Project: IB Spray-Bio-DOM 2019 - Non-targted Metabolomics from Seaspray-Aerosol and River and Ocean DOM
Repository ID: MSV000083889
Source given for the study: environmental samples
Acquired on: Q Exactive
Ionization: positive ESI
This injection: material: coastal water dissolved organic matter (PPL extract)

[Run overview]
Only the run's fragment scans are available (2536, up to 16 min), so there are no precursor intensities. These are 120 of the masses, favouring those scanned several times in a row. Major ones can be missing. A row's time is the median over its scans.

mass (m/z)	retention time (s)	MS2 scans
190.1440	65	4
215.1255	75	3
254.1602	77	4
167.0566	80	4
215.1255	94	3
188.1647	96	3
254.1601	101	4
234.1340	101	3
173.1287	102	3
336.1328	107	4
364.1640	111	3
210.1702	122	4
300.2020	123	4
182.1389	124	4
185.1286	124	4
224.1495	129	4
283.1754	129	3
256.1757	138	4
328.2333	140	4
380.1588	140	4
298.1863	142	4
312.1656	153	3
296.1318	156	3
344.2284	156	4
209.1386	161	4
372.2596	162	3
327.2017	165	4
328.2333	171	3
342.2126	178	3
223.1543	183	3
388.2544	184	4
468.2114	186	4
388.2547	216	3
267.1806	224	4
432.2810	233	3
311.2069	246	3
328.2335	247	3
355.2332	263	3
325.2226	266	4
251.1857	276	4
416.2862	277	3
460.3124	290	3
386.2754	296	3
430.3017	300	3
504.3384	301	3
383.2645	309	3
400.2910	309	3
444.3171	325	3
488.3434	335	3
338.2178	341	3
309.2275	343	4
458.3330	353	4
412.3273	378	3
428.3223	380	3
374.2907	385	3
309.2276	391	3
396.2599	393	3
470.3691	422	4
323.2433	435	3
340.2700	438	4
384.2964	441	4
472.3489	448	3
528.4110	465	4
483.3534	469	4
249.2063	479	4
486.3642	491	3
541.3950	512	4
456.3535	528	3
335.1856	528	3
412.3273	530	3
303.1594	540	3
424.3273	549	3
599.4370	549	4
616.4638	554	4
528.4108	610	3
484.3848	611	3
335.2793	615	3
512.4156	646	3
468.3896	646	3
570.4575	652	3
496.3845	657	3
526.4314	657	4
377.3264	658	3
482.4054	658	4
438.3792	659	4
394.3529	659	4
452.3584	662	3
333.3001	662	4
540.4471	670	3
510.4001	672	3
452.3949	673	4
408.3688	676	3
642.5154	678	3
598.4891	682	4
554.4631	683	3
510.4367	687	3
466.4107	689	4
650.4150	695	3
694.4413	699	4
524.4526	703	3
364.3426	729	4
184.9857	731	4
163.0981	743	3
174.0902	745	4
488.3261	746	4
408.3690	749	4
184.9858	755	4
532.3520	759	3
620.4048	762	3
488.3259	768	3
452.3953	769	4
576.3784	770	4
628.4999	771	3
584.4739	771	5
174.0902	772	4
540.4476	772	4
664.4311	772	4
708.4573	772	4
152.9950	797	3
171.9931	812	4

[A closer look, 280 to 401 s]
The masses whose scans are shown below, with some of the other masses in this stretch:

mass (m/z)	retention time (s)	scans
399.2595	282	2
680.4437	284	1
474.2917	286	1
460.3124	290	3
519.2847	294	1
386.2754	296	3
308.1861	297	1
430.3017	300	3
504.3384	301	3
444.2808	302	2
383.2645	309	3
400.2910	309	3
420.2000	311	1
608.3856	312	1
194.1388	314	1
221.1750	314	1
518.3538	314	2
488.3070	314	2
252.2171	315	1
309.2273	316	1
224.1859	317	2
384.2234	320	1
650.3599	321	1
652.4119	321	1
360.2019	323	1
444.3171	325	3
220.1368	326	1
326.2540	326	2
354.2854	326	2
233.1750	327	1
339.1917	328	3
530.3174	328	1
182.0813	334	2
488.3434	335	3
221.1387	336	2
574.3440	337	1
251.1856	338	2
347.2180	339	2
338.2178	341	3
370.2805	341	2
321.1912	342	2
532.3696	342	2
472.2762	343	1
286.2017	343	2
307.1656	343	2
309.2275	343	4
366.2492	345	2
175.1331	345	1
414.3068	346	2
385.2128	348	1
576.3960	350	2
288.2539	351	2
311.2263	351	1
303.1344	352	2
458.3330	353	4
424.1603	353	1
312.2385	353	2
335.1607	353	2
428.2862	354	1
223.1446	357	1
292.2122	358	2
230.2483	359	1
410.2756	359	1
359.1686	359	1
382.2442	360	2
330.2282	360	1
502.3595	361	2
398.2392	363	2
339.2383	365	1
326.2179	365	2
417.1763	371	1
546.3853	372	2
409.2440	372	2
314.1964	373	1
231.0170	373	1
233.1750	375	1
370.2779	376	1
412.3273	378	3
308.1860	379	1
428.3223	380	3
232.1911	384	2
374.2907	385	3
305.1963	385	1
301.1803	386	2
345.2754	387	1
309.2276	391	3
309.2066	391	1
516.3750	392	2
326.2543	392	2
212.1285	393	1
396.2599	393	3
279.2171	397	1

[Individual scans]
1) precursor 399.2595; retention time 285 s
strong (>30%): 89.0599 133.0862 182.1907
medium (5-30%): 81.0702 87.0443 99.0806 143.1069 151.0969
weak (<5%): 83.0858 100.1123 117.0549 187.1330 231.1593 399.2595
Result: Composition C18H39O9+; not identified further. Another ion of the same compound would help confirm this. Confidence 0.93.
Peaks: 81.0702 C6H9+ | 87.0443 C4H7O2+ | 89.0599 C4H9O2+ | 99.0806 C6H11O+ | 117.0549 C5H9O3+ | 143.1069 C8H15O2+ | 151.0969 C6H15O4+ | 399.2595 C18H39O9+ (precursor)

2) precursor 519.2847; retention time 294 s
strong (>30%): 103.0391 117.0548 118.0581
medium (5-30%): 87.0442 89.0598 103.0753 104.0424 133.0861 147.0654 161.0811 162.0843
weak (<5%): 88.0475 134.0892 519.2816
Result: Tentatively COC(=O)COCCOCCOCCOCCOCCOCCOCCOCCOCC(=O)O (C21H40O13, [M+NH4]+). Confidence 0.60. Likely class: Carboxylic acids and derivatives. What was isolated is the M+1 isotope of that ion.

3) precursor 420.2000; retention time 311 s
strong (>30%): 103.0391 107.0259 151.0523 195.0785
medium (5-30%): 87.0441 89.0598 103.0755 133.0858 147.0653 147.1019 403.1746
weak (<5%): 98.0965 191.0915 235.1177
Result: Fragments with one fitting formula: 147.1019 C7H15O3+, 147.0653 C6H11O4+, 103.0755 C5H11O2+, 103.0391 C4H7O3+, 89.0598 C4H9O2+, 87.0441 C4H7O2+. Tentative formulas, best first: C15H35NO10P+ 0.20.

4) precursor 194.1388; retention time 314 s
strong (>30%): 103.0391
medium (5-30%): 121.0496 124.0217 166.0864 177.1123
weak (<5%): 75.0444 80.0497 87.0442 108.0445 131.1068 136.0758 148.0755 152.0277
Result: Composition C8H20NO4+; not identified further. Confidence 0.93.
Peaks: 80.0497 C5H6N+ | 87.0442 C4H7O2+ | 103.0391 C4H7O3+ | 121.0496 C4H9O4+ (loss of C4H11N) | 177.1123 C8H17O4+ (loss of NH3)

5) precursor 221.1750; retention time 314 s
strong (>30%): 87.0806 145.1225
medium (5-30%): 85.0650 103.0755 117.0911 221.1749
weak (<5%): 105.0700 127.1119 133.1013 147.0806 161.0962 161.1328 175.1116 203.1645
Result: Likely formula C11H24O4 ([M+H]+, ion C11H25O4+). Confidence 0.99. Likely class: Organooxygen compounds.
Peaks: 85.0650 C5H9O+ | 87.0806 C5H11O+ | 103.0755 C5H11O2+ | 117.0911 C6H13O2+ | 127.1119 C8H15O+ | 145.1225 C8H17O2+ (loss of C3H8O2) | 221.1749 C11H25O4+ (precursor)

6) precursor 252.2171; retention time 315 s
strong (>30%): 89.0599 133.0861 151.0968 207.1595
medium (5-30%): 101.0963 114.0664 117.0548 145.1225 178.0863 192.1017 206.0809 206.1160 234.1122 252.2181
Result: Likely formula C12H26O4 ([M+NH4]+, ion C12H30NO4+). Confidence 0.93. Likely class: Organooxygen compounds.
Peaks: 89.0599 C4H9O2+ | 101.0963 C6H13O+ | 117.0548 C5H9O3+ | 151.0968 C6H15O4+ | 207.1595 C10H23O4+ (loss of C2H7N) | 252.2181 C12H30NO4+ (precursor)

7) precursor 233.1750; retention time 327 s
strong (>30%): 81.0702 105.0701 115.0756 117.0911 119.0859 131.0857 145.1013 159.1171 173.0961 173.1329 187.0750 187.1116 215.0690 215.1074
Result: Composition C12H25O4+; not identified further. Another ion of the same compound would help confirm this.

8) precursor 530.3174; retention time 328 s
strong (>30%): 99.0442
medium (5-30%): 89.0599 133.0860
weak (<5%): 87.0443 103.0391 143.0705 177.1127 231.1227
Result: Tentatively C=CC(=O)OCCOCCOCCOCCOCCOCCOCCOCCOCCOCCO (C23H44O12, [M+NH4]+). Confidence 0.64. Likely class: Carboxylic acids and derivatives.
Chance of each structure for C23H44O12 [M+NH4]+: C=CC(=O)OCCOCCOCCOCCOCCOCCOCCOCCOCCOCCO (64%) | something else (36%)
Peaks: 89.0599 C4H9O2+ | 99.0442 C5H7O2+

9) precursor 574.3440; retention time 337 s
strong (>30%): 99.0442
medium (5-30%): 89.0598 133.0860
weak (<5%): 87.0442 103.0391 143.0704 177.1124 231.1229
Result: [M+NH4]+ of C25H48O13, probably C=CC(=O)OCCOCCOCCOCCOCCOCCOCCOCCOCCOCCOCCO. Confidence 0.74. Likely class: Carboxylic acids and derivatives.
Chance of each structure for C25H48O13 [M+NH4]+: C=CC(=O)OCCOCCOCCOCCOCCOCCOCCOCCOCCOCCOCCO (74%) | something else (26%)
Peaks: 89.0598 C4H9O2+ | 99.0442 C5H7O2+ from *CCOC(=O)C=C

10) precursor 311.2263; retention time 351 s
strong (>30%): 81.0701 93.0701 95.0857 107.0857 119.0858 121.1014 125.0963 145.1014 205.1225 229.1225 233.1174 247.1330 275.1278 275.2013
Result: Likely formula C14H28O6 ([M+NH4]+, ion C14H32NO6+). What was isolated is the M+1 isotope of that ion. Confidence 0.74.

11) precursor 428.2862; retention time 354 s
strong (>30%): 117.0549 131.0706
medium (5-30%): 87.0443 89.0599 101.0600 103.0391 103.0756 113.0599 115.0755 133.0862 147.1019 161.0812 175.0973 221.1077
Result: Likely formula C19H38O9 ([M+NH4]+, ion C19H42NO9+). Confidence 0.82.
Chance of each structure for C19H38O9 [M+NH4]+: COC(=O)CCOCCOCCOCCOCCOCCOCCOC(C)C (18%) | CCOCCOCCOCCOCCOCCOCCOCCC(=O)OCC (14%) | something else (68%)
Peaks: 87.0443 C4H7O2+ | 89.0599 C4H9O2+ | 101.0600 C5H9O2+ | 103.0391 C4H7O3+ | 103.0756 C5H11O2+ | 113.0599 C6H9O2+ | 115.0755 C6H11O2+ | 117.0549 C5H9O3+ | 131.0706 C6H11O3+ | 147.1019 C7H15O3+ | 161.0812 C7H13O4+ | 175.0973 C8H15O4+

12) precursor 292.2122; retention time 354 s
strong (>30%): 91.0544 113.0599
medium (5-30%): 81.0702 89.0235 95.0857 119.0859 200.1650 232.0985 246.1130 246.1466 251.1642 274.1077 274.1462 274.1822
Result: Best ion formula, uncertain: C14H30NO5+. Confidence 0.52.
Peaks: 81.0702 C6H9+ | 89.0235 C3H5O3+ | 91.0544 C7H7+ | 95.0857 C7H11+ | 113.0599 C6H9O2+ | 119.0859 C9H11+ | 200.1650 C11H22NO2+ (loss of C3H8O3)

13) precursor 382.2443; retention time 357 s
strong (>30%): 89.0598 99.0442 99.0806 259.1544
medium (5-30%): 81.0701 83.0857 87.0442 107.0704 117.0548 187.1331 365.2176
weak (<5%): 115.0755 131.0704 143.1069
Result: Likely formula C17H32O8 ([M+NH4]+, ion C17H36NO8+). Confidence 0.94.
Peaks: 81.0701 C6H9+ | 83.0857 C6H11+ | 87.0442 C4H7O2+ | 89.0598 C4H9O2+ | 99.0442 C5H7O2+ | 99.0806 C6H11O+ | 107.0704 C4H11O3+ | 117.0548 C5H9O3+ | 187.1331 C10H19O3+ | 365.2176 C17H33O8+ (loss of NH3)

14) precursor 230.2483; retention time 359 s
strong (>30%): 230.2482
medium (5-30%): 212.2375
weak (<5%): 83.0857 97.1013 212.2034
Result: Likely formula C14H31NO ([M+H]+, ion C14H32NO+). Confidence 0.76.
Chance of each structure for C14H31NO [M+H]+: 12-(dimethylamino)dodecan-6-ol, CCCCCC(O)CCCCCCN(C)C (9%) | something else (91%)
Peaks: 83.0857 C6H11+ | 97.1013 C7H13+ | 212.2375 C14H30N+ (loss of H2O) | 230.2482 C14H32NO+ (precursor)

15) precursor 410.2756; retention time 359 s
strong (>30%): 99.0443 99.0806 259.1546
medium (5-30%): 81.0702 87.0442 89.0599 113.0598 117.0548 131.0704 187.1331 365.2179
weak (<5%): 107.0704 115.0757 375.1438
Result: Best ion formula, uncertain: C19H40NO8+. Confidence 0.54.
Peaks: 81.0702 C6H9+ | 87.0442 C4H7O2+ | 89.0599 C4H9O2+ | 99.0443 C5H7O2+ | 99.0806 C6H11O+ | 107.0704 C4H11O3+ | 113.0598 C6H9O2+ | 117.0548 C5H9O3+ | 131.0704 C6H11O3+ | 187.1331 C10H19O3+ | 365.2179 C17H33O8+ (loss of C2H7N)

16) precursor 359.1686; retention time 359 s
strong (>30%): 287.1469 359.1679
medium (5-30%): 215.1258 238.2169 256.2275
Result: Likely formula C15H28O8 ([M+Na]+, ion C15H28NaO8+). Confidence 0.89. Likely class: Carboxylic acids and derivatives. A better scan would help confirm this.
Chance of each structure for C15H28O8 [M+Na]+: C=COCCOCCOCCOCCOCCOCCC(=O)O (10%) | something else (90%)
Peaks: 215.1258 C9H20NaO4+ | 287.1469 C12H24NaO6+ (loss of C3H4O2) | 359.1679 C15H28NaO8+ (precursor)

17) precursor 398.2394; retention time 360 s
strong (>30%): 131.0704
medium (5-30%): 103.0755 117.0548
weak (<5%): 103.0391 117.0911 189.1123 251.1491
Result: Likely formula C17H32O9 ([M+NH4]+, ion C17H36NO9+). Confidence 0.75.
Peaks: 103.0755 C5H11O2+ | 117.0548 C5H9O3+ | 117.0911 C6H13O2+ | 131.0704 C6H11O3+

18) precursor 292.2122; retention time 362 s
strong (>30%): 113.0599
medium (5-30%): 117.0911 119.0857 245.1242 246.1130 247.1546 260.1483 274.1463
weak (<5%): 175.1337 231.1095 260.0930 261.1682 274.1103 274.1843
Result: Likely formula C14H26O5 ([M+NH4]+, ion C14H30NO5+). A better scan would help confirm this. Confidence 0.88.
Peaks: 113.0599 C6H9O2+ | 117.0911 C6H13O2+ | 119.0857 C9H11+ | 175.1337 C9H19O3+ | 247.1546 C12H23O5+ (loss of C2H7N)

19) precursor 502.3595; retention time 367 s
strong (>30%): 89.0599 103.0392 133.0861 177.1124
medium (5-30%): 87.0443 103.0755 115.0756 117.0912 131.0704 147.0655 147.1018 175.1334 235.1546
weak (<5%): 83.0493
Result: Likely formula C23H48O10 ([M+NH4]+, ion C23H52NO10+). Confidence 0.87. Likely class: Organooxygen compounds.
Chance of each structure for C23H48O10 [M+NH4]+: CC(CO)OCC(C)OCC(C)OCC(C)OCC(C)OCCOCCOCCOCCO (in silico) (9%) | CC(O)COC(C)COC(C)COC(C)COC(C)COCCOCCOCCOCCO (in silico) (8%) | something else (83%)
Peaks: 83.0493 C5H7O+ | 87.0443 C4H7O2+ | 89.0599 C4H9O2+ | 103.0392 C4H7O3+ | 103.0755 C5H11O2+ | 115.0756 C6H11O2+ | 117.0912 C6H13O2+ | 131.0704 C6H11O3+ | 147.0655 C6H11O4+ | 147.1018 C7H15O3+ | 175.1334 C9H19O3+ | 177.1124 C8H17O4+ | 235.1546 C11H23O5+

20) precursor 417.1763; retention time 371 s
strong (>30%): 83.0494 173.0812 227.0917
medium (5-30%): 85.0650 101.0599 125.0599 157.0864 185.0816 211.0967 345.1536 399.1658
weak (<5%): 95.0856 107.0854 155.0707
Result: Tentatively C=CC(=O)OCC(CO)(CO)COCC(CO)(COC(=O)C=C)COC(=O)C=C (C19H28O10, [M+H]+). Confidence 0.68.
Chance of each structure for C19H28O10 [M+H]+: C=CC(=O)OCC(CO)(CO)COCC(CO)(COC(=O)C=C)COC(=O)C=C (68%) | C=CC(=O)OCC(CO)(COC(=O)C=C)COC(=O)C=CC(CO)(CO)CCO (3%) | something else (29%)
Peaks: 83.0494 C5H7O+ | 85.0650 C5H9O+ | 101.0599 C5H9O2+ | 125.0599 C7H9O2+ | 155.0707 C8H11O3+ | 157.0864 C8H13O3+ | 173.0812 C8H13O4+ | 185.0816 C9H13O4+ | 211.0967 C11H15O4+ | 227.0917 C11H15O5+ | 399.1658 C19H27O9+ (loss of H2O)

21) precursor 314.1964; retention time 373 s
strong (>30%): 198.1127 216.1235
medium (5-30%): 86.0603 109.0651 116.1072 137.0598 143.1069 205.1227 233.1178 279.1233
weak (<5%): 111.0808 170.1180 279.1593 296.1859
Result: Composition C16H28NO5+; not identified further. Confidence 0.99.
Peaks: 86.0603 C4H8NO+ | 109.0651 C7H9O+ | 111.0808 C7H11O+ | 116.1072 C6H14NO+ | 137.0598 C8H9O2+ | 143.1069 C8H15O2+ | 170.1180 C9H16NO2+ | 198.1127 C10H16NO3+ | 205.1227 C13H17O2+ | 216.1235 C10H18NO4+ (loss of C6H10O) | 233.1178 C14H17O3+ | 279.1593 C16H23O4+ (loss of H2O + NH3) | 296.1859 C16H26NO4+ (loss of H2O)

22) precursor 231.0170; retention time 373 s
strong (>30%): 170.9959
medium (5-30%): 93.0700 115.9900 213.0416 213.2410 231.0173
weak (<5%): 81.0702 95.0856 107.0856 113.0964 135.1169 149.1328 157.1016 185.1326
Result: Best ion formula, uncertain: C8H8ClN2O4+. Confidence 0.54.
Peaks: 115.9900 C4H3ClNO+ | 170.9959 C6H4ClN2O2+ (loss of C2H4O2) | 231.0173 C8H8ClN2O4+ (precursor)

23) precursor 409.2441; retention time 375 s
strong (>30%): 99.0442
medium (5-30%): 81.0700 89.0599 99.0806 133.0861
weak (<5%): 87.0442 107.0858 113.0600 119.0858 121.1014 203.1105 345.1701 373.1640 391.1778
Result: Likely formula C19H36O9 ([M+H]+, ion C19H37O9+). Confidence 0.76.
Peaks: 81.0700 C6H9+ | 87.0442 C4H7O2+ | 89.0599 C4H9O2+ | 99.0442 C5H7O2+ | 99.0806 C6H11O+

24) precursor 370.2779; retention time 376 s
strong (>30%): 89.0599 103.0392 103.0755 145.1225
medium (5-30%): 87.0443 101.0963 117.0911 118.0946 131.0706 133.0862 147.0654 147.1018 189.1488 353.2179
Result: Fragments with one fitting formula: 147.1018 C7H15O3+, 147.0654 C6H11O4+, 145.1225 C8H17O2+, 131.0706 C6H11O3+, 117.0911 C6H13O2+, 103.0755 C5H11O2+, 103.0392 C4H7O3+, 101.0963 C6H13O+, 89.0599 C4H9O2+, 87.0443 C4H7O2+. Possible markers: 89.0599 (polyethylene glycol unit).

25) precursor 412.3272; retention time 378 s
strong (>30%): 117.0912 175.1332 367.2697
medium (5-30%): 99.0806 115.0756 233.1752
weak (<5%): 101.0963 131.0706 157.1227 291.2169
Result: Best ion formula, uncertain: C20H46NO7+. Confidence 0.59.
Chance of each structure for C20H42O7 [M+NH4]+: CCOCC(C)OCC(C)OCC(C)OCC(C)OCC(C)OCC(C)O (32%) | CCOC(C)COC(C)COC(C)COC(C)COC(C)COC(C)CO (15%) | something else (53%)
Peaks: 99.0806 C6H11O+ | 115.0756 C6H11O2+ | 117.0912 C6H13O2+ | 175.1332 C9H19O3+ | 367.2697 C18H39O7+ (loss of C2H7N)

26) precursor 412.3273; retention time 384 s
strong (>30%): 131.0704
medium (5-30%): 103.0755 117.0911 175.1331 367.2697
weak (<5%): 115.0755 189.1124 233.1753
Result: Likely formula C20H42O7 ([M+NH4]+, ion C20H46NO7+). A better scan would help confirm this. Confidence 0.82.
Peaks: 103.0755 C5H11O2+ | 115.0755 C6H11O2+ | 117.0911 C6H13O2+ | 131.0704 C6H11O3+ | 175.1331 C9H19O3+ | 189.1124 C9H17O4+ | 367.2697 C18H39O7+ (loss of C2H7N)

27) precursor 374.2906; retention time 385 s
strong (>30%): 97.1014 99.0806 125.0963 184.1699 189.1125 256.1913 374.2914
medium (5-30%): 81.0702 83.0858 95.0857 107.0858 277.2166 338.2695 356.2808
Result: Likely formula C20H39NO5 ([M+H]+, ion C20H40NO5+). Confidence 0.85.
Peaks: 81.0702 C6H9+ | 83.0858 C6H11+ | 95.0857 C7H11+ | 97.1014 C7H13+ | 99.0806 C6H11O+ | 107.0858 C8H11+ | 125.0963 C8H13O+ | 184.1699 C11H22NO+ | 189.1125 C9H17O4+ | 256.1913 C14H26NO3+ | 277.2166 C18H29O2+ | 338.2695 C20H36NO3+ (loss of 2 H2O) | 356.2808 C20H38NO4+ (loss of H2O) | 374.2914 C20H40NO5+ (precursor)

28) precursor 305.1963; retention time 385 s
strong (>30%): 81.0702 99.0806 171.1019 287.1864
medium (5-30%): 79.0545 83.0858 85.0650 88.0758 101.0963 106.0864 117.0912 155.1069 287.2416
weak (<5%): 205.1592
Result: Likely formula C15H28O6 ([M+H]+, ion C15H29O6+). Confidence 0.85.
Peaks: 79.0545 C6H7+ | 81.0702 C6H9+ | 83.0858 C6H11+ | 85.0650 C5H9O+ | 99.0806 C6H11O+ | 101.0963 C6H13O+ | 117.0912 C6H13O2+ | 155.1069 C9H15O2+ | 171.1019 C9H15O3+ | 287.1864 C15H27O5+ (loss of H2O)

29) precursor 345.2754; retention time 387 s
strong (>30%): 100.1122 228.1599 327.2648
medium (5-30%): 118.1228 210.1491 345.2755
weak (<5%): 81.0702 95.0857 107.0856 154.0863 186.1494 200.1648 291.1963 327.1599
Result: Likely formula C18H36N2O4 ([M+H]+, ion C18H37N2O4+). Confidence 0.97. Likely class: Fatty Acyls.
Chance of each structure for C18H36N2O4 [M+H]+: CCCCN(CCO)C(=O)CCCCC(=O)N(CCO)CCCC (in silico) (10%) | bis[2-(diethylamino)ethyl] hexanedioate, CCN(CC)CCOC(=O)CCCCC(=O)OCCN(CC)CC (4%) | something else (86%)
Peaks: 100.1122 C6H14N+ | 118.1228 C6H16NO+ | 200.1648 C11H22NO2+ | 228.1599 C12H22NO3+ | 327.2648 C18H35N2O3+ (loss of H2O) | 345.2755 C18H37N2O4+ (precursor)

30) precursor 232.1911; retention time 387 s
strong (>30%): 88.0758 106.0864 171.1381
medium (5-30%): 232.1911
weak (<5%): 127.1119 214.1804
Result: [M+H]+ of C12H25NO3, probably N,N-bis(2-hydroxyethyl)octanamide, CCCCCCCC(=O)N(CCO)CCO. Confidence 0.78. Likely class: Fatty Acyls.
Chance of each structure for C12H25NO3 [M+H]+: N,N-bis(2-hydroxyethyl)octanamide, CCCCCCCC(=O)N(CCO)CCO (78%) | something else (22%)
Peaks: 88.0758 C4H10NO+ | 106.0864 C4H12NO2+ from *N(CCO)CCO | 171.1381 C10H19O2+ (loss of C2H7NO) | 214.1804 C12H24NO2+ (loss of H2O) | 232.1911 C12H26NO3+ (precursor)

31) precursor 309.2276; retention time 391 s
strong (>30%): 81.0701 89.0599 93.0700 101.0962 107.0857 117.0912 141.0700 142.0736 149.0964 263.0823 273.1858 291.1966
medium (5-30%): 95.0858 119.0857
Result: Best ion formula, uncertain: C15H33O6+. Confidence 0.56.
Peaks: 81.0701 C6H9+ | 89.0599 C4H9O2+ | 93.0700 C7H9+ | 95.0858 C7H11+ | 101.0962 C6H13O+ | 107.0857 C8H11+ | 117.0912 C6H13O2+ | 119.0857 C9H11+ | 149.0964 C10H13O+

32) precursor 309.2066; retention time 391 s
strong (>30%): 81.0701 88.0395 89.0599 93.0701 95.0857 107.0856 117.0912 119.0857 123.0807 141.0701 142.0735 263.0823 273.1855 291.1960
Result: Best ion formula, uncertain: C18H29O4+. Confidence 0.80.
Peaks: 81.0701 C6H9+ | 93.0701 C7H9+ | 95.0857 C7H11+ | 107.0856 C8H11+ | 117.0912 C6H13O2+ | 119.0857 C9H11+ | 123.0807 C8H11O+ | 141.0701 C11H9+ | 273.1855 C18H25O2+ (loss of 2 H2O) | 291.1960 C18H27O3+ (loss of H2O)

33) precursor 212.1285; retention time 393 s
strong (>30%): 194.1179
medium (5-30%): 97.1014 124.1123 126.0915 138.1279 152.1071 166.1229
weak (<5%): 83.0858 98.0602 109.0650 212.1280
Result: Likely formula C11H17NO3 ([M+H]+, ion C11H18NO3+). Confidence 0.85.
Peaks: 83.0858 C6H11+ | 97.1014 C7H13+ | 124.1123 C8H14N+ (loss of C3H4O3) | 126.0915 C7H12NO+ (loss of C4H6O2) | 138.1279 C9H16N+ (loss of C2H2O3) | 152.1071 C9H14NO+ (loss of C2H4O2) | 166.1229 C10H16NO+ (loss of CH2O2) | 194.1179 C11H16NO2+ (loss of H2O) | 212.1280 C11H18NO3+ (precursor)

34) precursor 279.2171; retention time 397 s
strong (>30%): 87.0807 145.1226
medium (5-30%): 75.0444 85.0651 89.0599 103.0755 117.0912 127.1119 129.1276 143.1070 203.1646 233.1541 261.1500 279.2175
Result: [M+H]+ of C14H30O5; a weak lead is CCOCC(C)OCC(C)OCC(C)OCC(C)O or something close to it. Confidence 0.50. Likely class: Organooxygen compounds.
Chance of each structure for C14H30O5 [M+H]+: CCOCC(C)OCC(C)OCC(C)OCC(C)O (37%) | 2-[2-[2-(2-ethoxypropoxy)propoxy]propoxy]propan-1-ol, CCOC(C)COC(C)COC(C)COC(C)CO (11%) | something else (52%)
Peaks: 75.0444 C3H7O2+ | 85.0651 C5H9O+ | 87.0807 C5H11O+ | 89.0599 C4H9O2+ | 103.0755 C5H11O2+ | 117.0912 C6H13O2+ | 127.1119 C8H15O+ | 129.1276 C8H17O+ | 143.1070 C8H15O2+ | 145.1226 C8H17O2+ | 203.1646 C11H23O3+ (loss of C3H8O2) | 279.2175 C14H31O5+ (precursor)

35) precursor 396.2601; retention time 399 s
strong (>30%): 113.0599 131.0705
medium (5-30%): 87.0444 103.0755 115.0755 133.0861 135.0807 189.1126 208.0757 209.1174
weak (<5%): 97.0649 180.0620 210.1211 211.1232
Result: Best ion formula, uncertain: C18H38NO8+. Confidence 0.65.
Peaks: 87.0444 C4H7O2+ | 97.0649 C6H9O+ | 103.0755 C5H11O2+ | 113.0599 C6H9O2+ | 115.0755 C6H11O2+ | 131.0705 C6H11O3+ | 135.0807 C9H11O+ | 189.1126 C9H17O4+ | 209.1174 C12H17O3+

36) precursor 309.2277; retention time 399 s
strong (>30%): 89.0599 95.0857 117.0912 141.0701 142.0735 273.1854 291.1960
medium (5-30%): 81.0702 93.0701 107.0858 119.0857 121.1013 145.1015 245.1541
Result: Best ion formula, uncertain: C15H33O6+. Confidence 0.56.
Peaks: 81.0702 C6H9+ | 89.0599 C4H9O2+ | 93.0701 C7H9+ | 95.0857 C7H11+ | 107.0858 C8H11+ | 117.0912 C6H13O2+ | 119.0857 C9H11+ | 121.1013 C9H13+ | 145.1015 C11H13+

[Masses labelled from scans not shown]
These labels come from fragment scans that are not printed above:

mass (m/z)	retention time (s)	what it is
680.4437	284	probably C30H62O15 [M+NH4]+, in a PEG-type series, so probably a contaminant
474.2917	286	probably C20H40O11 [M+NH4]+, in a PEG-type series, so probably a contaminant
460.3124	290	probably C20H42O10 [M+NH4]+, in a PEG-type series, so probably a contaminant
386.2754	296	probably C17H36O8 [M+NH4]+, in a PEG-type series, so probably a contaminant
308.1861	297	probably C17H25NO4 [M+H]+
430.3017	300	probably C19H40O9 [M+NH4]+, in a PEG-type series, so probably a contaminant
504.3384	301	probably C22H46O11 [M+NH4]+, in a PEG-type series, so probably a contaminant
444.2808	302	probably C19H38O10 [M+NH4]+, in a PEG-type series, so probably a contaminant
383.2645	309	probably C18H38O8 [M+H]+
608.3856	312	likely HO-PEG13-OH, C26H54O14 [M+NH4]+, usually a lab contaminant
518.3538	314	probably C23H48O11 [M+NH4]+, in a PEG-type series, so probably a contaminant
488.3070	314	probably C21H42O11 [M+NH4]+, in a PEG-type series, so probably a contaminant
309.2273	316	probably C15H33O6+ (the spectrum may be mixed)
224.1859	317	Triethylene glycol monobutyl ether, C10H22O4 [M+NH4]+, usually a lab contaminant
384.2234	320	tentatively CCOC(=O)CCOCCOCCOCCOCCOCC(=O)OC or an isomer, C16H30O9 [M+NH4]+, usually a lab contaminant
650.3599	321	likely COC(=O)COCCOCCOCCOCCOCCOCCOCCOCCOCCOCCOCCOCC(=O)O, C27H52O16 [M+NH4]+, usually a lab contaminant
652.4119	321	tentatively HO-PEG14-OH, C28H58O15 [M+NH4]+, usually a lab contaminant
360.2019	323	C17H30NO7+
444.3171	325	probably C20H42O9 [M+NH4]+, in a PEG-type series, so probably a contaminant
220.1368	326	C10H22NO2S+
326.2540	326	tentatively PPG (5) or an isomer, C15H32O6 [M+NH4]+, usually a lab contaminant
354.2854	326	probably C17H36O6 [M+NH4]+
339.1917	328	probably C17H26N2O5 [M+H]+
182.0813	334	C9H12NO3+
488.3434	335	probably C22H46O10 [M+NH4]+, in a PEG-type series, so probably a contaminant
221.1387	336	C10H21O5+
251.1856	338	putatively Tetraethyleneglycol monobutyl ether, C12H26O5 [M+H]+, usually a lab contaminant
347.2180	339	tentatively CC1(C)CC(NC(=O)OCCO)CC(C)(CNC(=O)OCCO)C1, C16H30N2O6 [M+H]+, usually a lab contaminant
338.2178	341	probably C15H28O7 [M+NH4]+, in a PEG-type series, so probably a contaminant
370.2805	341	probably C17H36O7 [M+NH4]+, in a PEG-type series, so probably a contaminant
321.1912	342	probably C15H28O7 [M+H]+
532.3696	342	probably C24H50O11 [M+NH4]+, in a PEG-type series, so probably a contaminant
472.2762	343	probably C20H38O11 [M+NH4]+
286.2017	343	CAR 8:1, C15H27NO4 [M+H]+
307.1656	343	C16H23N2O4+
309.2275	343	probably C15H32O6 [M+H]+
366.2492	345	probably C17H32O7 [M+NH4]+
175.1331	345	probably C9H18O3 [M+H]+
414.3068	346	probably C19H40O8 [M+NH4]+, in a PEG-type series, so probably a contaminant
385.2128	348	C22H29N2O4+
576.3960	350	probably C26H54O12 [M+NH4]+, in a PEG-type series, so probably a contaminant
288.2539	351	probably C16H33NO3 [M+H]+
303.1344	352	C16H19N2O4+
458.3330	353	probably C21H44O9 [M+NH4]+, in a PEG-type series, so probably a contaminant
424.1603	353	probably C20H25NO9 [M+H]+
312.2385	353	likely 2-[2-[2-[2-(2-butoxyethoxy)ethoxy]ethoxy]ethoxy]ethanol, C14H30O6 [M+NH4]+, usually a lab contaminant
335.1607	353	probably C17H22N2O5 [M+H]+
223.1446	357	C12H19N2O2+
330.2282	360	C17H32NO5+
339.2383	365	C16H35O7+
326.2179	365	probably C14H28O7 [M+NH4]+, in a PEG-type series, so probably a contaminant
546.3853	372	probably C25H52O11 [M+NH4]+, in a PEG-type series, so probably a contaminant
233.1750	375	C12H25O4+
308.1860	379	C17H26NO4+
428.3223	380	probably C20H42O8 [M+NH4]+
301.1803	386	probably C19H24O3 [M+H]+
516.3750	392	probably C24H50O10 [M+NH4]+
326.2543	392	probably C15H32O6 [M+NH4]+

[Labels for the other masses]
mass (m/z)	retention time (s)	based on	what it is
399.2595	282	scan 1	probably C18H39O9+, in a PEG-type series, so probably a contaminant
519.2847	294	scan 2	perhaps an isotope peak of C21H44NO13+
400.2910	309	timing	probably [M+NH4]+ of the molecule that gives 383.2645 (C18H38O8)
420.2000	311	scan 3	unknown
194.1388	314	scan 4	C8H20NO4+, in a PEG-type series, so probably a contaminant
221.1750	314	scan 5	probably C11H24O4 [M+H]+
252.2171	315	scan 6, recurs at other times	probably C12H26O4 [M+NH4]+ (perhaps background, or a peak's tail)
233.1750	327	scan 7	probably C12H25O4+
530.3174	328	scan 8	tentatively C=CC(=O)OCCOCCOCCOCCOCCOCCOCCOCCOCCOCCO, C23H44O12 [M+NH4]+, usually a lab contaminant
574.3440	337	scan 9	likely C=CC(=O)OCCOCCOCCOCCOCCOCCOCCOCCOCCOCCOCCO, C25H48O13 [M+NH4]+, usually a lab contaminant
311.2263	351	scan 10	perhaps an isotope peak of C14H32NO6+
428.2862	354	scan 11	probably C19H38O9 [M+NH4]+
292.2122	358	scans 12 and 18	probably C14H26O5 [M+NH4]+
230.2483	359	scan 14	probably C14H31NO [M+H]+
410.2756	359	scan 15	tentatively C19H40NO8+
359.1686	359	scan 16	probably C15H28O8 [M+Na]+
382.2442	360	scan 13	probably C17H32O8 [M+NH4]+, in a PEG-type series, so probably a contaminant
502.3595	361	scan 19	probably C23H48O10 [M+NH4]+, in a PEG-type series, so probably a contaminant
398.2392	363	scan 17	probably C17H32O9 [M+NH4]+
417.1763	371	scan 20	tentatively C=CC(=O)OCC(CO)(CO)COCC(CO)(COC(=O)C=C)COC(=O)C=C, C19H28O10 [M+H]+
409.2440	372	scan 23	probably C19H36O9 [M+H]+
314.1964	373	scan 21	C16H28NO5+
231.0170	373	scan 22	tentatively C8H8ClN2O4+
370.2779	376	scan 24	unknown
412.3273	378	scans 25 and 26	probably C20H42O7 [M+NH4]+
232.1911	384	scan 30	likely N,N-bis(2-hydroxyethyl)octanamide, C12H25NO3 [M+H]+, usually a lab contaminant
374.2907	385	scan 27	probably C20H39NO5 [M+H]+
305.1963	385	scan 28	probably C15H28O6 [M+H]+
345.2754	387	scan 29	probably C18H36N2O4 [M+H]+
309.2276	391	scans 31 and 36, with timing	probably [M+H]+ of the molecule that gives 326.2543 (C15H32O6)
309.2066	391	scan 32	tentatively C18H29O4+
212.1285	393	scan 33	probably C11H17NO3 [M+H]+
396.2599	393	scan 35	tentatively C18H38NO8+
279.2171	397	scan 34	tentatively CCOCC(C)OCC(C)OCC(C)OCC(C)O or an isomer, C14H30O5 [M+H]+, usually a lab contaminant

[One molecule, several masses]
- At 309 s, 2 masses probably come from one molecule, C18H38O8: 383.2645 [M+H]+ and 400.2910 [M+NH4]+.
- At 392 s, 2 masses probably come from one molecule, C15H32O6: 326.2543 [M+NH4]+ and 309.2276 [M+H]+.